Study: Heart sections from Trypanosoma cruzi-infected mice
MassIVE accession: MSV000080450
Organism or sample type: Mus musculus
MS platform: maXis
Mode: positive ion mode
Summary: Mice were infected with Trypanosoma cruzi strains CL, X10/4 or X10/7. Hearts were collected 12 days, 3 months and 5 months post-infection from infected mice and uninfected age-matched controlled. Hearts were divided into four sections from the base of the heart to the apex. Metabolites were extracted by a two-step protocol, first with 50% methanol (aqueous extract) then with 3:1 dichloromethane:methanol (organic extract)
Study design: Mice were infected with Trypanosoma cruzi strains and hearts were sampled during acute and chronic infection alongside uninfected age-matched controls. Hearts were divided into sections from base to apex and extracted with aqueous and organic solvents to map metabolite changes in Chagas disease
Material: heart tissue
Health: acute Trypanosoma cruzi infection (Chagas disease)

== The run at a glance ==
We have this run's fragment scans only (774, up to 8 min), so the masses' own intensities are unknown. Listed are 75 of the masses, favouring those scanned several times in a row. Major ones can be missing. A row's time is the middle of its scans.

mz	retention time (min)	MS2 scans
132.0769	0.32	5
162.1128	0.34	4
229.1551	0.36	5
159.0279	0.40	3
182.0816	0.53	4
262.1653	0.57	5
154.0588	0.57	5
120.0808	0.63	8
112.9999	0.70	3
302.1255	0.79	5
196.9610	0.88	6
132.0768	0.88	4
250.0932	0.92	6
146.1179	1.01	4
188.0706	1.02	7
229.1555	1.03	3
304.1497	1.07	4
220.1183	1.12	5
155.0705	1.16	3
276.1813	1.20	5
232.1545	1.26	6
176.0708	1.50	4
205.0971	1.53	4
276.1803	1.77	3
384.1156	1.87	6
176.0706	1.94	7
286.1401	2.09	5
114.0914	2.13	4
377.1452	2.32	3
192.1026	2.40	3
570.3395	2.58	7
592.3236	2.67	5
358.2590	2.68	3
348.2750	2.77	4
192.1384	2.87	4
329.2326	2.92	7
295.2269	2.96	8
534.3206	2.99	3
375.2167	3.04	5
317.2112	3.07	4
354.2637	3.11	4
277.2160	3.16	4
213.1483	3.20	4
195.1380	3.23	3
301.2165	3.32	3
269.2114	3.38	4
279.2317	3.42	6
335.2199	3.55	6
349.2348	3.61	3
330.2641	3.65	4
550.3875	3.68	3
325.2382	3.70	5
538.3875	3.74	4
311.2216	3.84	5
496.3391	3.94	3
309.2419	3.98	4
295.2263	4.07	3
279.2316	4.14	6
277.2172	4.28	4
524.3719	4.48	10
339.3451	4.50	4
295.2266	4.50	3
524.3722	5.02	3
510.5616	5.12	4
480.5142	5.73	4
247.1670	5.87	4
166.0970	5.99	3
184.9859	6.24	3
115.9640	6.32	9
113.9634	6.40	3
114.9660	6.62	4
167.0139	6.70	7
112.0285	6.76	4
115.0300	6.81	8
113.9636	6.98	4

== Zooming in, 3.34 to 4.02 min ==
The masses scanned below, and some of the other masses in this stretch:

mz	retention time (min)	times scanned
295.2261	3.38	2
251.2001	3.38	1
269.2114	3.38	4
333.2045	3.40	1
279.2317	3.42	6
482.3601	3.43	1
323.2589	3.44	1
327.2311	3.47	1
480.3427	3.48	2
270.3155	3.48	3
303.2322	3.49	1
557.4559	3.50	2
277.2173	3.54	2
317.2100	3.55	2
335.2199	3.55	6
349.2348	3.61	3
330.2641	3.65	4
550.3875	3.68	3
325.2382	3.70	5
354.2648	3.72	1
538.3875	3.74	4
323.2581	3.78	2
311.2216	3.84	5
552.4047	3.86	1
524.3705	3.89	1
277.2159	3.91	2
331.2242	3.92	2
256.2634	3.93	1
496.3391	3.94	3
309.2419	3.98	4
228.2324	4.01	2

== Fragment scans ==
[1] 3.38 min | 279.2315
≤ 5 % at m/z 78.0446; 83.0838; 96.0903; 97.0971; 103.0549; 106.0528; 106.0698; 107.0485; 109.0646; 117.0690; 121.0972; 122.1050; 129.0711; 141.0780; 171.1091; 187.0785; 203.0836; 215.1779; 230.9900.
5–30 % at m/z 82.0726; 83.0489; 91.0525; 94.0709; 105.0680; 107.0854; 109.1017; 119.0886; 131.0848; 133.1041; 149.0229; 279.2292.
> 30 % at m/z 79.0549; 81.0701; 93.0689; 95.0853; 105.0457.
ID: Ion formula C18H31O2+; adduct and structure open. Confidence 1.00.
Fragment ions: 79.0549 C6H7+; 81.0701 C6H9+; 83.0489 C5H7O+; 93.0689 C7H9+; 95.0853 C7H11+; 103.0549 C8H7+; 107.0485 C7H7O+; 107.0854 C8H11+; 109.1017 C8H13+; 131.0848 C10H11+; 215.1779 C16H23+; 279.2292 C18H31O2+ (precursor)

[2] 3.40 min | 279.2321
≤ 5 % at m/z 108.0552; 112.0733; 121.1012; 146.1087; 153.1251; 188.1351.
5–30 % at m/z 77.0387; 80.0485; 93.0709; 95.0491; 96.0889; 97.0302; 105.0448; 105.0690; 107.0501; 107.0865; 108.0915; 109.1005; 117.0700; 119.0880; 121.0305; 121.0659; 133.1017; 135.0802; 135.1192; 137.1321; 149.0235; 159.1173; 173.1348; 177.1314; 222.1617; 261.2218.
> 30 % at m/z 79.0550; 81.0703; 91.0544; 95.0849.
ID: Ion formula C18H31O2+; adduct and structure open. Confidence 1.00.
Fragment ions: 77.0387 C6H5+; 79.0550 C6H7+; 81.0703 C6H9+; 91.0544 C7H7+; 95.0491 C6H7O+; 95.0849 C7H11+; 105.0690 C8H9+; 109.1005 C8H13+; 117.0700 C9H9+; 121.1012 C9H13+; 133.1017 C10H13+; 135.0802 C9H11O+; 137.1321 C10H17+; 261.2218 C18H29O+ (H2O lost)

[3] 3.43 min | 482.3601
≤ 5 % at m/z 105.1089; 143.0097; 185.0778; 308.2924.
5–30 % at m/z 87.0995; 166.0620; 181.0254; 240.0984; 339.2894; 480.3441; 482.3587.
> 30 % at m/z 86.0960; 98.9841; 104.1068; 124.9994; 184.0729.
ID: C24H52NO6P, [M+H]+: LPC O-16:0 or an isomer (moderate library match). Belongs to ether lysophosphatidylcholine.
Fragment ions: 86.0960 C5H12N+; 98.9841 H4O4P+; 104.1068 C5H14NO+; 124.9994 C2H6O4P+; 184.0729 C5H15NO4P+; 482.3587 C24H53NO6P+ (precursor)

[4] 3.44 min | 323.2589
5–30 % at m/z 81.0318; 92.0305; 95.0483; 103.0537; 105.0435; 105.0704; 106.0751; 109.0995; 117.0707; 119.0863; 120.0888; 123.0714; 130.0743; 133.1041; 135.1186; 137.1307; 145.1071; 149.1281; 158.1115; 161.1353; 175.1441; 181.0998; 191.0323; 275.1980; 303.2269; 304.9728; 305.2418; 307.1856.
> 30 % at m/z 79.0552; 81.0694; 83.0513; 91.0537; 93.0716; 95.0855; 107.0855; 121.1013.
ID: Ion formula C20H35O3+; adduct and structure open.

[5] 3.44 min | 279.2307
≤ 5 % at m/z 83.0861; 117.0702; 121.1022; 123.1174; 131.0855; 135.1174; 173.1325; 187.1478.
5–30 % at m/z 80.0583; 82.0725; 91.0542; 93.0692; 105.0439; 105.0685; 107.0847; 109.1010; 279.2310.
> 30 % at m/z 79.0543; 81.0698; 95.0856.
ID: Ion formula C18H31O2+; adduct and structure open. Confidence 1.00.
Fragment ions: 79.0543 C6H7+; 81.0698 C6H9+; 91.0542 C7H7+; 93.0692 C7H9+; 95.0856 C7H11+; 107.0847 C8H11+; 109.1010 C8H13+; 117.0702 C9H9+; 131.0855 C10H11+; 135.1174 C10H15+; 279.2310 C18H31O2+ (precursor)

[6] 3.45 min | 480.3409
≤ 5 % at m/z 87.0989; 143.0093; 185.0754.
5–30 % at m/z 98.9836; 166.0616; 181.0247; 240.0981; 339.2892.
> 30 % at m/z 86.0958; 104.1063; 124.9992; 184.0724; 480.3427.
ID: Ion C24H51NO6P+, likely [M+H]+ of C24H50NO6P; structure open. Confidence 0.96. Class: Glycerophospholipids.
Fragment ions: 86.0958 C5H12N+; 98.9836 H4O4P+; 104.1063 C5H14NO+; 124.9992 C2H6O4P+; 143.0093 C2H8O5P+; 166.0616 C5H13NO3P+; 181.0247 C5H10O5P+; 184.0724 C5H15NO4P+; 240.0981 C8H19NO5P+; 339.2892 C21H39O3+; 480.3427 C24H51NO6P+ (precursor)

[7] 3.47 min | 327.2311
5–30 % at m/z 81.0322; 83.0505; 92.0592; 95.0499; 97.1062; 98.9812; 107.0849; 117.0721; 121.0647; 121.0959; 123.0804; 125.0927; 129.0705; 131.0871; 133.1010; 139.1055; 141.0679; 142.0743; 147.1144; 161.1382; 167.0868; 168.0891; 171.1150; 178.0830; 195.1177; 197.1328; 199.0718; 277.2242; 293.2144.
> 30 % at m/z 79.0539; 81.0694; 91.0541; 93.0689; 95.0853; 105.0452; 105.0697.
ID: Ion formula C22H31O2+; adduct and structure open. Confidence 0.97.
Fragment ions: 79.0539 C6H7+; 81.0694 C6H9+; 91.0541 C7H7+; 93.0689 C7H9+; 95.0499 C6H7O+; 95.0853 C7H11+; 105.0697 C8H9+; 107.0849 C8H11+; 121.0647 C8H9O+; 123.0804 C8H11O+; 129.0705 C10H9+; 133.1010 C10H13+; 197.1328 C15H17+

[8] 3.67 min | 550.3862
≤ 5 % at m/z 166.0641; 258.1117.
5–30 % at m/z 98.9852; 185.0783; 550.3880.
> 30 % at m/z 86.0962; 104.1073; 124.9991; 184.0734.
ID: [M+H]+ of LPC 20:1, C28H56NO7P (rule-based lipid annotation).
Fragment ions: 86.0962 C5H12N+; 104.1073 C5H14NO+; 124.9991 C2H6O4P+; 184.0734 C5H15NO4P+; 550.3880 C28H57NO7P+ (precursor)

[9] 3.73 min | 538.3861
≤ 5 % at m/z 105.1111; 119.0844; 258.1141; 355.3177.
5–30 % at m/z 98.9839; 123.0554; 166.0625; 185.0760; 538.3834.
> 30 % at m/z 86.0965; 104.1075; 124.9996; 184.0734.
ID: lysophosphatidylcholine; LPC 19:0; C27H56NO7P; [M+H]+.
Fragment ions: 86.0965 C5H12N+; 98.9839 H4O4P+; 104.1075 C5H14NO+; 119.0844 C9H11+; 124.9996 C2H6O4P+; 166.0625 C5H13NO3P+; 184.0734 C5H15NO4P+; 538.3834 C27H57NO7P+ (precursor)

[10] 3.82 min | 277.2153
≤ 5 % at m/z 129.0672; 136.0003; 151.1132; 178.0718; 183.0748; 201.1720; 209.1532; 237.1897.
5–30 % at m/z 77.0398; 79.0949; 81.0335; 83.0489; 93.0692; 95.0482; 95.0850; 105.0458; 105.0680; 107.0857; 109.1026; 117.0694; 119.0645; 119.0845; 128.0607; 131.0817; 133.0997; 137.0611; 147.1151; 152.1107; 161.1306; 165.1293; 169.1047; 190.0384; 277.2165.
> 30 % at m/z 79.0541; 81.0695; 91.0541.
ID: Ion formula C18H29O2+; adduct and structure open. Confidence 1.00.
Fragment ions: 79.0541 C6H7+; 81.0335 C5H5O+; 81.0695 C6H9+; 83.0489 C5H7O+; 91.0541 C7H7+; 93.0692 C7H9+; 95.0482 C6H7O+; 95.0850 C7H11+; 107.0857 C8H11+; 117.0694 C9H9+; 119.0845 C9H11+; 209.1532 C13H21O2+ (C5H8 lost); 277.2165 C18H29O2+ (precursor)

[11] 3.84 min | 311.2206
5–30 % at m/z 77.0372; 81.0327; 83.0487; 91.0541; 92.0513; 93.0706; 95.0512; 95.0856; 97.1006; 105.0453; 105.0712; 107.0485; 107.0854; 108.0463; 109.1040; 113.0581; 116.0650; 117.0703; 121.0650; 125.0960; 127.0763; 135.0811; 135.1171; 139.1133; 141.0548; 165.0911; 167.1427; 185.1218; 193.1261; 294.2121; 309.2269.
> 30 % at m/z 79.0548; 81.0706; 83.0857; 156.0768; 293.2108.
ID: Ion formula C18H31O4+; adduct and structure open. Confidence 0.95.
Fragment ions: 79.0548 C6H7+; 81.0327 C5H5O+; 81.0706 C6H9+; 83.0487 C5H7O+; 83.0857 C6H11+; 91.0541 C7H7+; 93.0706 C7H9+; 95.0856 C7H11+; 97.1006 C7H13+; 107.0485 C7H7O+; 107.0854 C8H11+; 117.0703 C9H9+; 121.0650 C8H9O+; 125.0960 C8H13O+; 135.0811 C9H11O+; 135.1171 C10H15+; 141.0548 C7H9O3+; 165.0911 C10H13O2+; 167.1427 C11H19O+; 293.2108 C18H29O3+ (H2O lost)

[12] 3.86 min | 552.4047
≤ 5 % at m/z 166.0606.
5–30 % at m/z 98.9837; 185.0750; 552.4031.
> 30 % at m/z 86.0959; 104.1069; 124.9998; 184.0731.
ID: Fragments are those of a lysophosphatidylcholine. Mass fits LPC 20:0, C28H58NO7P, as [M+H]+.
Fragment ions: 86.0959 C5H12N+; 98.9837 H4O4P+; 104.1069 C5H14NO+; 124.9998 C2H6O4P+; 184.0731 C5H15NO4P+; 552.4031 C28H59NO7P+ (precursor)

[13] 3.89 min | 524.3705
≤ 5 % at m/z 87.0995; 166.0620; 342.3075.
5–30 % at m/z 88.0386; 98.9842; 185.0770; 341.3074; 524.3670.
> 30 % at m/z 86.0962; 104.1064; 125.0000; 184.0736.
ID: lysophosphatidylcholine; LPC 18:0; C26H54NO7P; [M+H]+.
Fragment ions: 86.0962 C5H12N+; 88.0386 C3H6NO2+; 98.9842 H4O4P+; 104.1064 C5H14NO+; 125.0000 C2H6O4P+; 184.0736 C5H15NO4P+; 341.3074 C24H39N+•; 524.3670 C26H55NO7P+ (precursor)

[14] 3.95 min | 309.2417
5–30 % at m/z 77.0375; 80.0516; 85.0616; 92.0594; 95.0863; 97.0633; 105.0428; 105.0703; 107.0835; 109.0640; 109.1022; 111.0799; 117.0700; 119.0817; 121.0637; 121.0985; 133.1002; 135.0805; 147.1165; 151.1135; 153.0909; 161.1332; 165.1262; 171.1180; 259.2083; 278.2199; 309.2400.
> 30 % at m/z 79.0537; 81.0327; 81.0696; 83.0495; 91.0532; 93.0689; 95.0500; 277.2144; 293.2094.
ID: Ion formula C19H33O3+; adduct and structure open. Confidence 1.00. Class: Fatty Acyls.
Fragment ions: 77.0375 C6H5+; 79.0537 C6H7+; 81.0327 C5H5O+; 81.0696 C6H9+; 83.0495 C5H7O+; 91.0532 C7H7+; 93.0689 C7H9+; 105.0703 C8H9+; 109.0640 C7H9O+; 111.0799 C7H11O+; 117.0700 C9H9+; 121.0637 C8H9O+; 133.1002 C10H13+; 135.0805 C9H11O+; 147.1165 C11H15+; 153.0909 C9H13O2+; 165.1262 C11H17O+; 277.2144 C18H29O2+ (CH4O lost); 293.2094 C18H29O3+ (CH4 lost); 309.2400 C19H33O3+ (precursor)

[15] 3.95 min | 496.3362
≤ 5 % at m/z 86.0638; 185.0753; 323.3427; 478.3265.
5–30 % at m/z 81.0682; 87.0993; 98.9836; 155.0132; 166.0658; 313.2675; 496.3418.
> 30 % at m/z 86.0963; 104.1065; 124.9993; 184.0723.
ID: [M]+ of C24H51NO7P. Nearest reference: LPC 16:0; the fit is partial. The spectrum gives chain length, not branching or attachment site. Belongs to lysophosphatidylcholine.
Fragment ions: 86.0963 C5H12N+; 98.9836 H4O4P+; 104.1065 C5H14NO+; 124.9993 C2H6O4P+; 184.0723 C5H15NO4P+; 478.3265 C24H49NO6P+ (H2O lost); 496.3418 C24H51NO7P+ (precursor)

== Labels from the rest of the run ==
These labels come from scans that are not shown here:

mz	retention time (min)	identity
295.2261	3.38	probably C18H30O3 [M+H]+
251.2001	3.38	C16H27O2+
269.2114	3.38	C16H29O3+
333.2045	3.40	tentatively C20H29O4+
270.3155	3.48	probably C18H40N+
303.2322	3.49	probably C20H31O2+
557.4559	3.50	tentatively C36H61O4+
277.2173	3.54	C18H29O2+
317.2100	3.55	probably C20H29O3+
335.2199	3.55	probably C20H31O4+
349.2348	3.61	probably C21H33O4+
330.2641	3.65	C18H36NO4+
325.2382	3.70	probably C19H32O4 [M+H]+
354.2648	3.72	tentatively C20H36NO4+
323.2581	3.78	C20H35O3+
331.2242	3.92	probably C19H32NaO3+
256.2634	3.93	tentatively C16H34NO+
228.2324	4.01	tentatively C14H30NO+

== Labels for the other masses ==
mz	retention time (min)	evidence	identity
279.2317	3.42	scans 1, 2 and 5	C18H31O2+
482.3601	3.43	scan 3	tentatively LPC O-16:0 or an isomer, C24H52NO6P [M+H]+
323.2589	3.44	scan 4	probably C20H35O3+
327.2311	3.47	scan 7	C22H31O2+
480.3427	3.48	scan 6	probably C24H50NO6P [M+H]+
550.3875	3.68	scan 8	LPC 20:1, C28H56NO7P [M+H]+
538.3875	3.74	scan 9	LPC 19:0, C27H56NO7P [M+H]+
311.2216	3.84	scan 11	C18H31O4+
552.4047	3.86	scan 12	LPC 20:0, C28H58NO7P [M+H]+
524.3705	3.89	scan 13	LPC 18:0, C26H54NO7P [M+H]+
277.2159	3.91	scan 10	C18H29O2+
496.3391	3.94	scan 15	tentatively LPC 16:0 or an isomer, C24H51NO7P [M]+
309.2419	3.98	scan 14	C19H33O3+